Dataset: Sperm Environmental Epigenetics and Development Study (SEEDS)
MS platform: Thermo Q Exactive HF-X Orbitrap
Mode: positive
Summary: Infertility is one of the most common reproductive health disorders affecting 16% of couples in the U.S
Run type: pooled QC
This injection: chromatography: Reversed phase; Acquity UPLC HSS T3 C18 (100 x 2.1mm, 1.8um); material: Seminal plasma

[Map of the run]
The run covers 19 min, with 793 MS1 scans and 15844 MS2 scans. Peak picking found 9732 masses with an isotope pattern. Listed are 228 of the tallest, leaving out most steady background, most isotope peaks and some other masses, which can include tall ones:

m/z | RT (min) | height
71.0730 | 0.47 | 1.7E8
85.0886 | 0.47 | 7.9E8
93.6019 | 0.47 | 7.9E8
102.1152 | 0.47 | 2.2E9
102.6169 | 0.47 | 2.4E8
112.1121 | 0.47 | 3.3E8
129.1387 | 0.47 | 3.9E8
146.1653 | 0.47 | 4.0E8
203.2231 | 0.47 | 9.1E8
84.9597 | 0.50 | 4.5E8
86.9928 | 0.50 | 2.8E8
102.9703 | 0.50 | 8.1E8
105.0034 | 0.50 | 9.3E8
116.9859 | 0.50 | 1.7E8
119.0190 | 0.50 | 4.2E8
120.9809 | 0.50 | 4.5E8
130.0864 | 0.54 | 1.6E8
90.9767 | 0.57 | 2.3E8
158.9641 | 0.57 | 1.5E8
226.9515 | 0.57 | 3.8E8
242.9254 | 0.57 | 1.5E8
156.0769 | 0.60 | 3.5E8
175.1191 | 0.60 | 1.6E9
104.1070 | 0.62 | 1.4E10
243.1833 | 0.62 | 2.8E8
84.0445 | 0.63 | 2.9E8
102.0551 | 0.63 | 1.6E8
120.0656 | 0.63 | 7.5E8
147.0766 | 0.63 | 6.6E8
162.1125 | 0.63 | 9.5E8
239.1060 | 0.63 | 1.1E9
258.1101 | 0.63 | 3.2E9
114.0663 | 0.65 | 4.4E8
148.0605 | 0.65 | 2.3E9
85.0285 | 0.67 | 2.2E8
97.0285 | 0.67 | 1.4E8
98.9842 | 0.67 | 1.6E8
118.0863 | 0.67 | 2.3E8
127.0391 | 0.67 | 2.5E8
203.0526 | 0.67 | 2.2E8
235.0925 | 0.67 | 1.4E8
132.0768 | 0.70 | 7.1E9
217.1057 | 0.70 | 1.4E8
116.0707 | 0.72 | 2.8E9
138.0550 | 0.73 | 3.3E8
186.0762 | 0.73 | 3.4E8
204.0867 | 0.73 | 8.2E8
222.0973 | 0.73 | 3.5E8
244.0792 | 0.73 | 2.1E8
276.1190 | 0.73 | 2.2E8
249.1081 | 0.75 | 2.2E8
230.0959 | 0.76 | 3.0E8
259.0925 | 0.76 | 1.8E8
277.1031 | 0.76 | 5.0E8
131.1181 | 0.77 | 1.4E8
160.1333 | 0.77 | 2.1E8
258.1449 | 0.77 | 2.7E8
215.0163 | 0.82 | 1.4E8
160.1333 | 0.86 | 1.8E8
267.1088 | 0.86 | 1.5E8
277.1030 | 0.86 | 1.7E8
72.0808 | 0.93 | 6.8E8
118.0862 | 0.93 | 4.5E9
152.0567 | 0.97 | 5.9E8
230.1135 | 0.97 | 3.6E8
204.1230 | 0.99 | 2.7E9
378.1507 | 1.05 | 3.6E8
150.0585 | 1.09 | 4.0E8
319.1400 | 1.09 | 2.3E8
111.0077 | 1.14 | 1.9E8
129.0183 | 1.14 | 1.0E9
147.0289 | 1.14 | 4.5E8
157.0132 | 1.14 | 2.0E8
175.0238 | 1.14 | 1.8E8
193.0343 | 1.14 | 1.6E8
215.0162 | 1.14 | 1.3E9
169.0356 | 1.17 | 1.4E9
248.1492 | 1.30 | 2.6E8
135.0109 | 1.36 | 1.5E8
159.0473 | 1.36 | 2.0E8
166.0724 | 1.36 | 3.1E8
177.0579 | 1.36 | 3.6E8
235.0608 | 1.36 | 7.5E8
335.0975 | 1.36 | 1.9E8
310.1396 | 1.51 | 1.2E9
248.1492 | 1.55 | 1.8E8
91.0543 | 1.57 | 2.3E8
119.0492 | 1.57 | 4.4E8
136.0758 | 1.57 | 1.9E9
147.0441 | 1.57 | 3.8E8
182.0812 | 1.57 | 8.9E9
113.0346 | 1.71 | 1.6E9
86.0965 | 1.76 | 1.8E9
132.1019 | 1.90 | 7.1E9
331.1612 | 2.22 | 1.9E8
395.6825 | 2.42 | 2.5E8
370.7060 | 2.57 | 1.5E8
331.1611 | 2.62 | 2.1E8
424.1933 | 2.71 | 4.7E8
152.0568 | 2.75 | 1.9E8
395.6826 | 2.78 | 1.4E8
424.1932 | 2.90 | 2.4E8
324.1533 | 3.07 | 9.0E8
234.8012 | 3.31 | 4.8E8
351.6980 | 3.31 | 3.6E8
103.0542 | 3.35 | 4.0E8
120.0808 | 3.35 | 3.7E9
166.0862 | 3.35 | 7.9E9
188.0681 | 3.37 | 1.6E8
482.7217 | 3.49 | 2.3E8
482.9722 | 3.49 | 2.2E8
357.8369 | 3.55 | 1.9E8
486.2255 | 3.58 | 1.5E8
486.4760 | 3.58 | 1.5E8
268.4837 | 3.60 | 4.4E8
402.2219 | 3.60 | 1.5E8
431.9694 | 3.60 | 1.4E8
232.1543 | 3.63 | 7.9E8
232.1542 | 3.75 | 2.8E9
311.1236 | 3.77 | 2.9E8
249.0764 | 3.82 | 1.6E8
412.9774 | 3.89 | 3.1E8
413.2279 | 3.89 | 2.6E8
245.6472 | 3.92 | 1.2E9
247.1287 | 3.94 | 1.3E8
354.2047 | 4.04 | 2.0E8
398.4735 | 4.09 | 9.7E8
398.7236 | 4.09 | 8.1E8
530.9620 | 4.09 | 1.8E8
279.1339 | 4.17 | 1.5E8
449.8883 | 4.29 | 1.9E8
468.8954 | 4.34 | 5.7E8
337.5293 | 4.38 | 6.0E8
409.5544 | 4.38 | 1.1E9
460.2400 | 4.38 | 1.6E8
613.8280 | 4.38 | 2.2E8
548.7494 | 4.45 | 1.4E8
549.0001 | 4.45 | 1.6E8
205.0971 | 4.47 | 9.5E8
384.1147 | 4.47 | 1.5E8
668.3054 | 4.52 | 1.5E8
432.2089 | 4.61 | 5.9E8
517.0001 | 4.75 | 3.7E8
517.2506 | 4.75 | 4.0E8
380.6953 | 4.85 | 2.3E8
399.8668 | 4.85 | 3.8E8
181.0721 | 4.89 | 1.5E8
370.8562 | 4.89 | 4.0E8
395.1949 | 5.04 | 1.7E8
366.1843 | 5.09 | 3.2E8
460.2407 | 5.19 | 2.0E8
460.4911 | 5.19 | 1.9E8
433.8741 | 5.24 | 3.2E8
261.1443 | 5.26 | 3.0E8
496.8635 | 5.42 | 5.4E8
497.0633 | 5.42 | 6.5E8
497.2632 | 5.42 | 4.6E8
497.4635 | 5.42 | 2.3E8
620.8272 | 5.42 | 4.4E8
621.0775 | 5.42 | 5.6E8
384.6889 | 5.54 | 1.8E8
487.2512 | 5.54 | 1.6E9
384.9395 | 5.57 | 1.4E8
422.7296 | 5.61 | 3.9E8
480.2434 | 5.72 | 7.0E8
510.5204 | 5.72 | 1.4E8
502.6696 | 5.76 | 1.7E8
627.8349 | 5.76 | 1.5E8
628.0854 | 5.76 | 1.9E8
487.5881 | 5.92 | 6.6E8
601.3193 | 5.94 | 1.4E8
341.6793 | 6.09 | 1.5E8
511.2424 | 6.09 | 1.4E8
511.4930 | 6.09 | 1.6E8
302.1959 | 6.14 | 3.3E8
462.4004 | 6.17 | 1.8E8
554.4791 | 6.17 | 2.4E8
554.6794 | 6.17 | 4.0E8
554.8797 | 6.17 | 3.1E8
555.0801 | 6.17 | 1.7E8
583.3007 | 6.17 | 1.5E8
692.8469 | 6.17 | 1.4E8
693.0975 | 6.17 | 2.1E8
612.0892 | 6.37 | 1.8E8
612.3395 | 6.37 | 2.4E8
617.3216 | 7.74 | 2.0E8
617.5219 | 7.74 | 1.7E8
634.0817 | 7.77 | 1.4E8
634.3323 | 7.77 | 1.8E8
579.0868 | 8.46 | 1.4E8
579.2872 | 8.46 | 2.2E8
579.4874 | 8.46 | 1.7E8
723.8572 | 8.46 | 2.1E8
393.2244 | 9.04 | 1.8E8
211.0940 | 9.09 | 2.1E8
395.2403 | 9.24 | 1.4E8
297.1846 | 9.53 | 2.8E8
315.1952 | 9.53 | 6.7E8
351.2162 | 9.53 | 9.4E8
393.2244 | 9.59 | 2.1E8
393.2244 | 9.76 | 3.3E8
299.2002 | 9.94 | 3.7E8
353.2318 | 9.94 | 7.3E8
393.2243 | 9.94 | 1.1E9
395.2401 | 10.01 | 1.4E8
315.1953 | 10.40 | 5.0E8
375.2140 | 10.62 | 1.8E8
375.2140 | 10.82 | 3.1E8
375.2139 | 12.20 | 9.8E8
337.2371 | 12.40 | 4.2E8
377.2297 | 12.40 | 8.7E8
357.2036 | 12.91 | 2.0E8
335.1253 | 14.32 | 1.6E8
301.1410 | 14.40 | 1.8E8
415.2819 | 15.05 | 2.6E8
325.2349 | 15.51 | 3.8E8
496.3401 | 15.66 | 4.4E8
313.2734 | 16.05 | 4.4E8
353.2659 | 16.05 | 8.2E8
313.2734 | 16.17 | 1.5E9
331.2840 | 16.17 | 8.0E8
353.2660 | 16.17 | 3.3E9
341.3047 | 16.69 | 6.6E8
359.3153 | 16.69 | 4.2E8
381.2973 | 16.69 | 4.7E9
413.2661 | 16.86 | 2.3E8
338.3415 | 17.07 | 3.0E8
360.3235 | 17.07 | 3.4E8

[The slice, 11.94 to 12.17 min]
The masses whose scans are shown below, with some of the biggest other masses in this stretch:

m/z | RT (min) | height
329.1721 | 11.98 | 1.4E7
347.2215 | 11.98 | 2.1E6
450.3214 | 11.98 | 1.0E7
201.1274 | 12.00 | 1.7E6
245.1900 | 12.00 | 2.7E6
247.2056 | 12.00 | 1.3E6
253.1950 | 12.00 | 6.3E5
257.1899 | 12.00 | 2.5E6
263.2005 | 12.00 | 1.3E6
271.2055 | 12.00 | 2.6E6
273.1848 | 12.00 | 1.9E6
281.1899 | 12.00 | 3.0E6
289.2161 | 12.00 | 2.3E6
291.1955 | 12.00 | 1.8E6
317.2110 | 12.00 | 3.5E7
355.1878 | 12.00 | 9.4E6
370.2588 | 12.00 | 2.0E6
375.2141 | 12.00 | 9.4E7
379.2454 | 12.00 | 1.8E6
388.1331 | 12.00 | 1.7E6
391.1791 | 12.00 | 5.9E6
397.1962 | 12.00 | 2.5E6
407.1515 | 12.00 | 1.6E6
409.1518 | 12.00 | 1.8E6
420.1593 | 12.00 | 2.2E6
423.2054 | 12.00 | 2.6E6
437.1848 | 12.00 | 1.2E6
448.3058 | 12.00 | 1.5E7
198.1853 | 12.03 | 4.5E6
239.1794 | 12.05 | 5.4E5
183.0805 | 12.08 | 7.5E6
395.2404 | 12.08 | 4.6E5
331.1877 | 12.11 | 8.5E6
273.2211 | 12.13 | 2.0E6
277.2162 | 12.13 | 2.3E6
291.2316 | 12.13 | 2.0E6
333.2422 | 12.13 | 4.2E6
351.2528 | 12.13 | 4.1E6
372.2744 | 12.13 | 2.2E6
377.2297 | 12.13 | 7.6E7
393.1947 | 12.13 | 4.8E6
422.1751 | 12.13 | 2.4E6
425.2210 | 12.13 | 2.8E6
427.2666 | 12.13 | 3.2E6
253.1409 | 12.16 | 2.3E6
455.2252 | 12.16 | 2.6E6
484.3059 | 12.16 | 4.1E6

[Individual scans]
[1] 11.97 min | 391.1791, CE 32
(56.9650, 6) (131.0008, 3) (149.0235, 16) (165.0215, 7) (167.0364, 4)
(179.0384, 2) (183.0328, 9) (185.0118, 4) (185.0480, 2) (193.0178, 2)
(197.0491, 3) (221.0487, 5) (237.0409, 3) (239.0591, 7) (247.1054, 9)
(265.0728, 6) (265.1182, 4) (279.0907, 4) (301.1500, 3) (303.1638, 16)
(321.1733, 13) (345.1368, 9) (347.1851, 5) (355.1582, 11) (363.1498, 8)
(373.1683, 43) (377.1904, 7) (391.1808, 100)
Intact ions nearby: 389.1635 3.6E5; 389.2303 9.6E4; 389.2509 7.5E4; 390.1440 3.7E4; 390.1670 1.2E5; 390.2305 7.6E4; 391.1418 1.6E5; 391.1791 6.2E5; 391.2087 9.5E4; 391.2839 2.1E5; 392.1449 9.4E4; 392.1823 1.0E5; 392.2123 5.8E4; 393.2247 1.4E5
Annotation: Likely metal adduct ion. Confidence 0.56.

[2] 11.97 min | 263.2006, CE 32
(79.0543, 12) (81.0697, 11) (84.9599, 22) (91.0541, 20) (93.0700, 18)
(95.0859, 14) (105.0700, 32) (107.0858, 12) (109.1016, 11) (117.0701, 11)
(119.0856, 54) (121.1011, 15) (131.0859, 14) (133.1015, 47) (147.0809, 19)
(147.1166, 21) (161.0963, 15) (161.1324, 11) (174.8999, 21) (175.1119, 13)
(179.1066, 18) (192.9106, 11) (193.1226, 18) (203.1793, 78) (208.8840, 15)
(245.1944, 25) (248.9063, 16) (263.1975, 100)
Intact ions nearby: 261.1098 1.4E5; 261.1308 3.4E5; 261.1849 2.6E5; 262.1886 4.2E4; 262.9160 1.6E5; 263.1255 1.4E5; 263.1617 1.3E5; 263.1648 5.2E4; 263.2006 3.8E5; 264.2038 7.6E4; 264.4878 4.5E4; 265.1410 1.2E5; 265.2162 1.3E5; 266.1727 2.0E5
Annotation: Precursor loses C2H4O2 to 203.1793. Formula candidates: C17H27O2+, score 0.88. If C17H27O2+: assigned ions: 203.1793 C15H23+, 193.1226 C12H17O2+, 179.1066 C11H15O2+, 175.1119 C12H15O+, 161.1324 C12H17+, 161.0963 C11H13O+, 147.1166 C11H15+, 147.0809 C10H11O+, 133.1015 C10H13+, 131.0859 C10H11+, 121.1011 C9H13+, 119.0856 C9H11+, 117.0701 C9H9+, 109.1016 C8H13+, 107.0858 C8H11+, 105.0700 C8H9+, 95.0859 C7H11+, 93.0700 C7H9+, 91.0541 C7H7+, 81.0697 C6H9+, 79.0543 C6H7+. The spectrum may be mixed.

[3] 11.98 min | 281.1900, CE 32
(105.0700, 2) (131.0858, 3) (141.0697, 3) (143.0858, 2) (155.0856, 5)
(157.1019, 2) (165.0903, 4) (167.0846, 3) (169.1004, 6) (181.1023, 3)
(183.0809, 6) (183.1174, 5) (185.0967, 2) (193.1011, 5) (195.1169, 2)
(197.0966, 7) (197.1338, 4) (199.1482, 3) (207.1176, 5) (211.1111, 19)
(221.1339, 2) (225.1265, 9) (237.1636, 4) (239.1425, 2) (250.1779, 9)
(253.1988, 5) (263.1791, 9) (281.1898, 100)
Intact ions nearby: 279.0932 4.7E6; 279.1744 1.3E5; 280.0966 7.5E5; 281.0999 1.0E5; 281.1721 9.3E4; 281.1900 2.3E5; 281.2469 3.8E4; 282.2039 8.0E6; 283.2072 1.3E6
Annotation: Tentatively the lipid FA 20:7 (C20H26O2, [M+H-H2O]+). Confidence 0.51.
Fragment ions: 105.0700 C8H9+; 131.0858 C10H11+; 141.0697 C11H9+; 143.0858 C11H11+; 155.0856 C12H11+; 157.1019 C12H13+; 169.1004 C13H13+; 183.0809 C13H11O+ (loss of C7H14); 183.1174 C14H15+ (loss of C6H10O); 185.0967 C13H13O+ (loss of C7H12); 193.1011 C15H13+ (loss of C5H12O); 195.1169 C15H15+ (loss of C5H10O); 197.0966 C14H13O+ (loss of C6H12); 199.1482 C15H19+ (loss of C5H6O); 207.1176 C16H15+ (loss of C4H10O); 211.1111 C15H15O+ (loss of C5H10); 237.1636 C18H21+ (loss of C2H4O); 239.1425 C17H19O+ (loss of C3H6); 263.1791 C20H23+ (loss of H2O); 281.1898 precursor

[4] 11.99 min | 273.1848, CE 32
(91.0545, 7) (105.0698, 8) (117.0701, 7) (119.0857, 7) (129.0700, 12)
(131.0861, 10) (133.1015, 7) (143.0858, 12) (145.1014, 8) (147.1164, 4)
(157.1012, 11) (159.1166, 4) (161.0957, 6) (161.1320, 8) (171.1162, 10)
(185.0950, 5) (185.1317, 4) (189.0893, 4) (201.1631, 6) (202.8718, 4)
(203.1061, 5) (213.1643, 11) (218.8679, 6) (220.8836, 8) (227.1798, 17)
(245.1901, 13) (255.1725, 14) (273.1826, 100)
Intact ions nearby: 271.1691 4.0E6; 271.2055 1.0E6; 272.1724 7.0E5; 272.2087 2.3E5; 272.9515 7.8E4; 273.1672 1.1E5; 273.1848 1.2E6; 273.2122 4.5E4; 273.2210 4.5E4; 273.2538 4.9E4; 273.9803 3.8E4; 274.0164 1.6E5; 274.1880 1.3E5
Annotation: Precursor loses CO to 245.1901, CH2O2 to 227.1798, C2H4O2 to 213.1643. Fragments with one fitting formula: 161.1320 C12H17+, 159.1166 C12H15+, 157.1012 C12H13+, 147.1164 C11H15+, 145.1014 C11H13+, 143.0858 C11H11+, 133.1015 C10H13+, 131.0861 C10H11+, 129.0700 C10H9+, 119.0857 C9H11+, 117.0701 C9H9+, 105.0698 C8H9+, 91.0545 C7H7+.

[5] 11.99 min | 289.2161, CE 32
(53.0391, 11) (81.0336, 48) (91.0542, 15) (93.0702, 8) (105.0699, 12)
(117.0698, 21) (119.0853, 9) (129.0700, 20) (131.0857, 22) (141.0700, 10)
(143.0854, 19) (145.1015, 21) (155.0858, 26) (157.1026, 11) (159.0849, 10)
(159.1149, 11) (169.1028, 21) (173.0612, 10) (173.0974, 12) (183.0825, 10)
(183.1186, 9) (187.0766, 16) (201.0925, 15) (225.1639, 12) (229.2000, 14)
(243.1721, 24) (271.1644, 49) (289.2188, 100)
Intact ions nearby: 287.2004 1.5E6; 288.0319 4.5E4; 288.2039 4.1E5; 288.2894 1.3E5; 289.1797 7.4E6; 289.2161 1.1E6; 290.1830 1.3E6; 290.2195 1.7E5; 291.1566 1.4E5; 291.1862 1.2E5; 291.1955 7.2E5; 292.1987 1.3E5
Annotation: Fragments with one fitting formula: 145.1015 C11H13+, 143.0854 C11H11+, 131.0857 C10H11+, 129.0700 C10H9+, 119.0853 C9H11+, 117.0698 C9H9+, 105.0699 C8H9+, 93.0702 C7H9+, 91.0542 C7H7+, 81.0336 C5H5O+, 53.0391 C4H5+. The spectrum may be mixed.

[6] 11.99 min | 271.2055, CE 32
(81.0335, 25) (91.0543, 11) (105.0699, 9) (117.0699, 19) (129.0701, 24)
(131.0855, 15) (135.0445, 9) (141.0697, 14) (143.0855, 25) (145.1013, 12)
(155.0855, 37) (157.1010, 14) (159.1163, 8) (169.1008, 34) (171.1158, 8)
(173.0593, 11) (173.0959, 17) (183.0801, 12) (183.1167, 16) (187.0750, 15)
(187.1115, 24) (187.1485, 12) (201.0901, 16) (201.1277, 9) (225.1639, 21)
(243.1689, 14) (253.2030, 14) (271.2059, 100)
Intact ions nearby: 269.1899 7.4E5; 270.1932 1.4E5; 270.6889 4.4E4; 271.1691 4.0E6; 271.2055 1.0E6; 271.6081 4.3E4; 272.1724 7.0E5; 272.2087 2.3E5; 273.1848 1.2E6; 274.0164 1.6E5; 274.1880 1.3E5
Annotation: Ion formula C19H27O+; adduct and structure open. A better scan would help confirm this. Confidence 0.98. The spectrum may be mixed.
Fragment ions: 81.0335 C5H5O+; 91.0543 C7H7+; 105.0699 C8H9+; 117.0699 C9H9+; 129.0701 C10H9+; 131.0855 C10H11+; 141.0697 C11H9+; 143.0855 C11H11+; 145.1013 C11H13+; 155.0855 C12H11+; 157.1010 C12H13+; 159.1163 C12H15+; 169.1008 C13H13+; 173.0959 C12H13O+ (loss of C7H14); 183.1167 C14H15+ (loss of C5H12O); 187.1115 C13H15O+ (loss of C6H12); 187.1485 C14H19+ (loss of C5H8O); 201.1277 C14H17O+ (loss of C5H10); 225.1639 C17H21+ (loss of C2H6O); 271.2059 precursor

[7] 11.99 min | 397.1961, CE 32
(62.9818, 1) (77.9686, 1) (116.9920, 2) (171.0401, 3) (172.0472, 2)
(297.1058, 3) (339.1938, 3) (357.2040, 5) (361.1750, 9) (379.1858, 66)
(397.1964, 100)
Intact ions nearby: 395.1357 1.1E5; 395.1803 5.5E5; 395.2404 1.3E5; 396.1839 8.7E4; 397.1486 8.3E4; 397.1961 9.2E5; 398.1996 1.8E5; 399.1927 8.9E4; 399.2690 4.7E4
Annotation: Precursor loses H2O to 379.1858, 2 H2O to 361.1750.

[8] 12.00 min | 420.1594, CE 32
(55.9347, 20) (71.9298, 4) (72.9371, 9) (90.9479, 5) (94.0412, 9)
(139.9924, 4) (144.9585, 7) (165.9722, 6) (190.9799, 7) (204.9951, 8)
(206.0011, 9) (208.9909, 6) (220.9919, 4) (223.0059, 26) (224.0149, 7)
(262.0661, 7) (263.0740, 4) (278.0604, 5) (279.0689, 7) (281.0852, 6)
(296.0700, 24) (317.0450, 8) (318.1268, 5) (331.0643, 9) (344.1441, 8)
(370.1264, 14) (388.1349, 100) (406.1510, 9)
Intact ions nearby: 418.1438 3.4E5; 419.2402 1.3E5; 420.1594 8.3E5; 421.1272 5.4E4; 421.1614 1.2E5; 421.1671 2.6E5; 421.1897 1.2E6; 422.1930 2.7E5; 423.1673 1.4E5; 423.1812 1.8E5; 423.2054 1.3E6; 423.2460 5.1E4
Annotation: Likely iron adduct ion: FeC18H35NO4Cl+. Confidence 0.81.

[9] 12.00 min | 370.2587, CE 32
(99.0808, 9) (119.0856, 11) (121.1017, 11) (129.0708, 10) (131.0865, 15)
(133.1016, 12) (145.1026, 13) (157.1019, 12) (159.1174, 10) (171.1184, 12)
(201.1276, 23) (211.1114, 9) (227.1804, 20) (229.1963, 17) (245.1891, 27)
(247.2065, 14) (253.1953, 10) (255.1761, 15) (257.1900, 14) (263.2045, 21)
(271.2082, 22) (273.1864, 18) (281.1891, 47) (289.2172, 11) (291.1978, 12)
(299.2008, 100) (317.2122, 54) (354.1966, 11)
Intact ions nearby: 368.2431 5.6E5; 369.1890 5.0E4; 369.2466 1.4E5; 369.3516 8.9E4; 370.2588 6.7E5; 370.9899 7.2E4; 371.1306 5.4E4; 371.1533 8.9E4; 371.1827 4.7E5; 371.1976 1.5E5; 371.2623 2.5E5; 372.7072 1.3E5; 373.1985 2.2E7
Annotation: Likely Prostaglandin E2, CCCCCC(O)C=CC1C(O)CC(=O)C1CC=CCCCC(=O)O or a close isomer (C20H32O5, [M+NH4]+). Confidence 0.82.
Candidates for C20H32O5 [M+NH4]+, with the chance of each: Prostaglandin E2, CCCCCC(O)C=CC1C(O)CC(=O)C1CC=CCCCC(=O)O (48%); CCCCCC=CCC1C(=O)CC(O)C1C=CC(O)CCCC(=O)O (9%); other (43%)
Fragment ions: 99.0808 C6H11O+; 119.0856 C9H11+; 121.1017 C9H13+; 129.0708 C10H9+; 131.0865 C10H11+; 133.1016 C10H13+; 157.1019 C12H13+; 159.1174 C12H15+; 201.1276 C14H17O+; 227.1804 C17H23+; 247.2065 C17H27O+; 253.1953 C19H25+; 257.1900 C18H25O+; 281.1891 C20H25O+; 289.2172 C19H29O2+; 299.2008 C20H27O2+; 317.2122 C20H29O3+ (loss of 2 H2O + NH3)

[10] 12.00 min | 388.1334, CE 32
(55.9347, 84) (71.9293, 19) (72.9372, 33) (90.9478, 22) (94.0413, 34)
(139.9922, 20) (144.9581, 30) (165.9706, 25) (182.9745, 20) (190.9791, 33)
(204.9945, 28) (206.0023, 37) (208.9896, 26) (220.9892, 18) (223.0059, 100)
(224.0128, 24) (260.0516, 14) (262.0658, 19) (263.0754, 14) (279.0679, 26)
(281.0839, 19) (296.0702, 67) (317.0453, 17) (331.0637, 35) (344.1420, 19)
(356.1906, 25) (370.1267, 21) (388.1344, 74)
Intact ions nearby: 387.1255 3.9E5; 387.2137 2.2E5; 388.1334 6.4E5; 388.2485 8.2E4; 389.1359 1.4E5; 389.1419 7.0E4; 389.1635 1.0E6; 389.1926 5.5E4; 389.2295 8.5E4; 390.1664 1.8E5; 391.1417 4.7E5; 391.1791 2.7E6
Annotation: Likely iron adduct ion: FeC17H31NO3Cl+. Confidence 0.81.

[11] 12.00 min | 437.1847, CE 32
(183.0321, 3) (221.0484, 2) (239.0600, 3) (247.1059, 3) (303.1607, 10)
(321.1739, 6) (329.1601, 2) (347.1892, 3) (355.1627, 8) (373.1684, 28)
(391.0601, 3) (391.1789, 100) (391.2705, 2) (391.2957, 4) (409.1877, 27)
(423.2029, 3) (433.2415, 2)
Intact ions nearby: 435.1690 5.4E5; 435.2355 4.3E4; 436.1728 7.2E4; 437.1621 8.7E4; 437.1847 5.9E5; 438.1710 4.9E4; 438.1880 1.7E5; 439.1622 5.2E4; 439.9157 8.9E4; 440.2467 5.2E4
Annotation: Precursor loses CH2O2 to 391.1789, CH2O2 + H2O to 373.1684.

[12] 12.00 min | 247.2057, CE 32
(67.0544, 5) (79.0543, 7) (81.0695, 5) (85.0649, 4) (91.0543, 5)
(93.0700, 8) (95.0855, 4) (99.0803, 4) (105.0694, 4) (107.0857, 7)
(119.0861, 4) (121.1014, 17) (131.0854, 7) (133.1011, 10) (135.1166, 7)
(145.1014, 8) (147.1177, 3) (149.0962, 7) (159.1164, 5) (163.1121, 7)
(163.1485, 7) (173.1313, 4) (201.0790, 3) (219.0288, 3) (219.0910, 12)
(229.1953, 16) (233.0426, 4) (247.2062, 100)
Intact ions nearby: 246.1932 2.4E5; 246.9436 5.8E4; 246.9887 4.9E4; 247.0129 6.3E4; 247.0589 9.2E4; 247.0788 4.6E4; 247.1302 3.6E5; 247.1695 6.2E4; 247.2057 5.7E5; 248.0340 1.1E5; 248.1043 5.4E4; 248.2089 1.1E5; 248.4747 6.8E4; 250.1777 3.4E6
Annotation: Elutes with scan 9, whose fragments include this mass, so it may be a piece broken off in the ion source. From this scan alone: Ion formula C17H27O+; adduct and structure open. Confidence 1.00.
Fragment ions: 67.0544 C5H7+; 79.0543 C6H7+; 81.0695 C6H9+; 85.0649 C5H9O+; 91.0543 C7H7+; 93.0700 C7H9+; 95.0855 C7H11+; 99.0803 C6H11O+; 105.0694 C8H9+; 107.0857 C8H11+; 119.0861 C9H11+; 121.1014 C9H13+; 131.0854 C10H11+; 133.1011 C10H13+; 135.1166 C10H15+; 145.1014 C11H13+; 147.1177 C11H15+; 149.0962 C10H13O+ (loss of C7H14); 159.1164 C12H15+ (loss of C5H12O); 163.1121 C11H15O+ (loss of C6H12); 163.1485 C12H19+ (loss of C5H8O); 229.1953 C17H25+ (loss of H2O); 247.2062 precursor

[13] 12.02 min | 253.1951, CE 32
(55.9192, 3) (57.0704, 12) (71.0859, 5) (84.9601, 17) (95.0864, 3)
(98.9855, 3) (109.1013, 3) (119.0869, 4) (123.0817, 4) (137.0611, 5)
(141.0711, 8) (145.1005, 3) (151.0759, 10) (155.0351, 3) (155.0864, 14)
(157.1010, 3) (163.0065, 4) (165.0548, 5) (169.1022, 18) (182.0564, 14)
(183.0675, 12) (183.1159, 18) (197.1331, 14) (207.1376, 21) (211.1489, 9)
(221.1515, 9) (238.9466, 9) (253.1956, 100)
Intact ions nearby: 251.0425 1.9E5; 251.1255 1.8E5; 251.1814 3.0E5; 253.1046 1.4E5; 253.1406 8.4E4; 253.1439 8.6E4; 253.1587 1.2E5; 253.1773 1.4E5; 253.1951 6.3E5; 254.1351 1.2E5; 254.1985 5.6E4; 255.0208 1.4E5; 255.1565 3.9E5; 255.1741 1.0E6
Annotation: Ion formula C19H25+; adduct and structure open. A better scan would help confirm this.

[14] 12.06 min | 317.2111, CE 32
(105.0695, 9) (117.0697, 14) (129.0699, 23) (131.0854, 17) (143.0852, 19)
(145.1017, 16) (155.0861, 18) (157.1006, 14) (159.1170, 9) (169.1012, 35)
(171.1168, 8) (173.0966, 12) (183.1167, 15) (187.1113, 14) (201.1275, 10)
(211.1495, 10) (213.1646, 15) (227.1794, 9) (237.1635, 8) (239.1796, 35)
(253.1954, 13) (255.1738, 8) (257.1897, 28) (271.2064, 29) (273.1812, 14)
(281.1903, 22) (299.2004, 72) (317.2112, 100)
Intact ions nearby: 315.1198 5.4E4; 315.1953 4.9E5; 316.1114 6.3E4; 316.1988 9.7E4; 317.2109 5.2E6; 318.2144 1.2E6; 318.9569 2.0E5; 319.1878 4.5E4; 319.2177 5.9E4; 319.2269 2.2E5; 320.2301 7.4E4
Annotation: Ion formula C20H29O3+; adduct and structure open. Confidence 1.00.
Fragment ions: 105.0695 C8H9+; 117.0697 C9H9+; 129.0699 C10H9+; 131.0854 C10H11+; 143.0852 C11H11+; 145.1017 C11H13+; 155.0861 C12H11+; 157.1006 C12H13+; 159.1170 C12H15+; 169.1012 C13H13+; 171.1168 C13H15+; 173.0966 C12H13O+; 183.1167 C14H15+; 187.1113 C13H15O+; 201.1275 C14H17O+; 213.1646 C16H21+; 227.1794 C17H23+ (loss of C3H6O3); 237.1635 C18H21+; 239.1796 C18H23+ (loss of C2H6O3); 253.1954 C19H25+ (loss of CH2O2 + H2O); 255.1738 C18H23O+ (loss of C2H6O2); 257.1897 C18H25O+ (loss of C2H4O2); 271.2064 C19H27O+ (loss of CH2O2); 281.1903 C20H25O+ (loss of 2 H2O); 299.2004 C20H27O2+ (loss of H2O); 317.2112 precursor

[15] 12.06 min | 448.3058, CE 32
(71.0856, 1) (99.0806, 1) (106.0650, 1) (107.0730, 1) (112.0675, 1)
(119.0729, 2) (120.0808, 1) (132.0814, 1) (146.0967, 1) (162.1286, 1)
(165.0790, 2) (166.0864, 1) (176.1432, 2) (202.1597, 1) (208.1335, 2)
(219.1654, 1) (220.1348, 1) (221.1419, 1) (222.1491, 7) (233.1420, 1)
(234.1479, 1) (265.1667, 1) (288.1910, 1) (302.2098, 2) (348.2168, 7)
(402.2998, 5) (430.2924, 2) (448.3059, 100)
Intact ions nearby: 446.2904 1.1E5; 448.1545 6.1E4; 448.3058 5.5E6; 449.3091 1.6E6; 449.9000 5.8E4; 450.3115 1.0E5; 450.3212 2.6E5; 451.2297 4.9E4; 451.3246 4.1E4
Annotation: Ion formula C26H42NO5+; adduct and structure open. Confidence 0.97.
Fragment ions: 71.0856 C5H11+; 99.0806 C6H11O+; 106.0650 C7H8N+; 119.0729 C8H9N+•; 120.0808 C8H10N+; 132.0814 C9H10N+; 146.0967 C10H12N+; 162.1286 C11H16N+; 165.0790 C9H11NO2+•; 166.0864 C9H12NO2+; 176.1432 C12H18N+; 202.1597 C14H20N+; 208.1335 C12H18NO2+; 221.1419 C13H19NO2+•; 222.1491 C13H20NO2+; 233.1420 C14H19NO2+•; 265.1667 C15H23NO3+•; 348.2168 C20H30NO4+; 402.2998 C25H40NO3+ (loss of CH2O2); 448.3059 precursor

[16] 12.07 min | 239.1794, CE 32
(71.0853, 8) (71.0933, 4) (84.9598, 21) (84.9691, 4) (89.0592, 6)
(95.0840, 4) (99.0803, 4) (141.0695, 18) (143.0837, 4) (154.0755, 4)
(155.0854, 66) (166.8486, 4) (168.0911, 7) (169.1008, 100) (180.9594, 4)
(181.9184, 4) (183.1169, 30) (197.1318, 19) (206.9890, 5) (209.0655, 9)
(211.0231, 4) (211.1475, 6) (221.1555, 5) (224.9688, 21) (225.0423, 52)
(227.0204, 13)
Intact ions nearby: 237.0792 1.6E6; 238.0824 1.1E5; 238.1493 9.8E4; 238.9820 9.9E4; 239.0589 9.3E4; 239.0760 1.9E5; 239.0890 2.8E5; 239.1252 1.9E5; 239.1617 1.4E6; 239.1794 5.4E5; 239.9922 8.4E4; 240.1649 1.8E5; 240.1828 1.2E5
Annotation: Ion formula C18H23+; adduct and structure open. Confidence 0.99.
Fragment ions: 71.0853 C5H11+; 141.0695 C11H9+ (loss of C7H14); 155.0854 C12H11+ (loss of C6H12); 169.1008 C13H13+ (loss of C5H10); 183.1169 C14H15+ (loss of C4H8); 197.1318 C15H17+ (loss of C3H6); 211.1475 C16H19+ (loss of C2H4)

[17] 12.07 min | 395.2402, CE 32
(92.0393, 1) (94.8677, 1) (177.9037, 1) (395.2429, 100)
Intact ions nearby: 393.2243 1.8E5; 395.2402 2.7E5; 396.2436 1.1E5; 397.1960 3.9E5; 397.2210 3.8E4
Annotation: Ion formula probably C20H36NaO6+. This ion alone may not settle the call.

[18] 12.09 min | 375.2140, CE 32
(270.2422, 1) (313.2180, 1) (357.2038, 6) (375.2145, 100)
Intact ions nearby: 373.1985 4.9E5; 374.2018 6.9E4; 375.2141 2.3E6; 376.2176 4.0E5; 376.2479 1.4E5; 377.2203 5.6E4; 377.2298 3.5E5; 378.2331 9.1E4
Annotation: Appears at about the same time as scan 9, and the two masses fit one molecule, C20H32O5, as [M+NH4]+ there and [M+Na]+ here. Tentatively Prostaglandin E2, CCCCCC(O)C=CC1C(O)CC(=O)C1CC=CCCCC(=O)O or a related isomer (C20H32O5, [M+Na]+). Confidence 0.52.
Fragment ions: 357.2038 C20H30NaO4+ (loss of H2O); 375.2145 precursor

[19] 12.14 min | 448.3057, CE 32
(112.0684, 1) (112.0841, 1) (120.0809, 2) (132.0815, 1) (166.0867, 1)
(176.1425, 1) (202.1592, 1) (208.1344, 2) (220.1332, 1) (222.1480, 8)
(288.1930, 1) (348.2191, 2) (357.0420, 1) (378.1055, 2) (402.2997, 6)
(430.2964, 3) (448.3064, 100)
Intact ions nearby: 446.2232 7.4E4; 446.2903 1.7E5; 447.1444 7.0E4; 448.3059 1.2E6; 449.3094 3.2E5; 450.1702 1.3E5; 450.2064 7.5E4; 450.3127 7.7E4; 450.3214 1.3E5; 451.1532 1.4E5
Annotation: Ion formula C26H42NO5+; adduct and structure open. Confidence 0.96.
Fragment ions: 120.0809 C8H10N+; 132.0815 C9H10N+; 166.0867 C9H12NO2+; 176.1425 C12H18N+; 202.1592 C14H20N+; 220.1332 C13H18NO2+; 222.1480 C13H20NO2+; 402.2997 C25H40NO3+ (loss of CH2O2); 430.2964 C26H40NO4+ (loss of H2O); 448.3064 precursor

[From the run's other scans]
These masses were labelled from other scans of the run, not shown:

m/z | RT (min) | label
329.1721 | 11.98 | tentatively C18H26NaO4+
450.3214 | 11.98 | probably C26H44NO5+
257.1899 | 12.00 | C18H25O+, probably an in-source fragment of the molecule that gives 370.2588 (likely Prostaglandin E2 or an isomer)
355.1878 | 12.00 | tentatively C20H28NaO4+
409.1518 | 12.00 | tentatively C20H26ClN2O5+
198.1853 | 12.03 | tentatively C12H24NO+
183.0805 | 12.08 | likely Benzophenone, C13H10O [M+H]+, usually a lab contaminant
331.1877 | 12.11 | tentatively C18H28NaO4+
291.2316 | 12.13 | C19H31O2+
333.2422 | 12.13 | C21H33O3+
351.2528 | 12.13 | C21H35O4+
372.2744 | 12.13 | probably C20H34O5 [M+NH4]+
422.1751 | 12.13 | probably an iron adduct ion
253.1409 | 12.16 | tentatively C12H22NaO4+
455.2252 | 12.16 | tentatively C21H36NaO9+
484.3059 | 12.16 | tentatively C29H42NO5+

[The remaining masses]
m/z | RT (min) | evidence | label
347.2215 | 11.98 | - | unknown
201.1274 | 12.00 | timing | probably an in-source fragment of the molecule that gives 370.2588 (likely Prostaglandin E2 or an isomer)
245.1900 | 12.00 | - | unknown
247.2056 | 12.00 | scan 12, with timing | C17H27O+, probably an in-source fragment of the molecule that gives 370.2588 (likely Prostaglandin E2 or an isomer)
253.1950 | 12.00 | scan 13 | probably C19H25+
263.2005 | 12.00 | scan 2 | unknown
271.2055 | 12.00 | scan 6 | probably C19H27O+ (the spectrum may be mixed)
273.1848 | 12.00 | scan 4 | unknown
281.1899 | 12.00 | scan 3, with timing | tentatively FA 20:7, C20H26O2 [M+H-H2O]+, though it may just be an in-source fragment of the molecule that gives 370.2588 (likely Prostaglandin E2 or an isomer)
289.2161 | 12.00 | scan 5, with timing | probably an in-source fragment of the molecule that gives 370.2588 (likely Prostaglandin E2 or an isomer)
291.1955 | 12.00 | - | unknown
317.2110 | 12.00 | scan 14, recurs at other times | C20H29O3+ (perhaps background, or a peak's tail)
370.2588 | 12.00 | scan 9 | likely Prostaglandin E2 or an isomer, C20H32O5 [M+NH4]+
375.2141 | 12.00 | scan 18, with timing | probably [M+Na]+ of the molecule that gives 370.2588 (likely Prostaglandin E2 or an isomer)
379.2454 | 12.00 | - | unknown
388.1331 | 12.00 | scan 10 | probably an iron adduct ion
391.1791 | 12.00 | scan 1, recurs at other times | probably a metal adduct ion (perhaps background, or a peak's tail)
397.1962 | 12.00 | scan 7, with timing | probably [M+2Na-H]+ of the molecule that gives 370.2588 (likely Prostaglandin E2 or an isomer)
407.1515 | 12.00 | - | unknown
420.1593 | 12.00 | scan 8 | probably an iron adduct ion
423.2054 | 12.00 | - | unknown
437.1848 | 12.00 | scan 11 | unknown
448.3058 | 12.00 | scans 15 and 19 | C26H42NO5+
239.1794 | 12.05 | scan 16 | C18H23+
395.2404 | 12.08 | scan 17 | tentatively C20H36NaO6+
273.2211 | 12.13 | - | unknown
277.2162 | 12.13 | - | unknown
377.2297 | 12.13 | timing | probably [M+Na]+ of the molecule that gives 372.2744 (C20H34O5)
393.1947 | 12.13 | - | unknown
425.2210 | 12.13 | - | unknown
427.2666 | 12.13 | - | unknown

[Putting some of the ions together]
- At 12.00 min, 7 masses probably come from one molecule, likely Prostaglandin E2 or an isomer (C20H32O5): 370.2588 [M+NH4]+, 375.2141 [M+Na]+, 397.1962 [M+2Na-H]+, 201.1274 fragment, 247.2056 fragment, 257.1899 fragment and 289.2161 fragment.
- At 12.13 min, 2 masses probably come from one molecule, C20H34O5: 372.2744 [M+NH4]+ and 377.2297 [M+Na]+.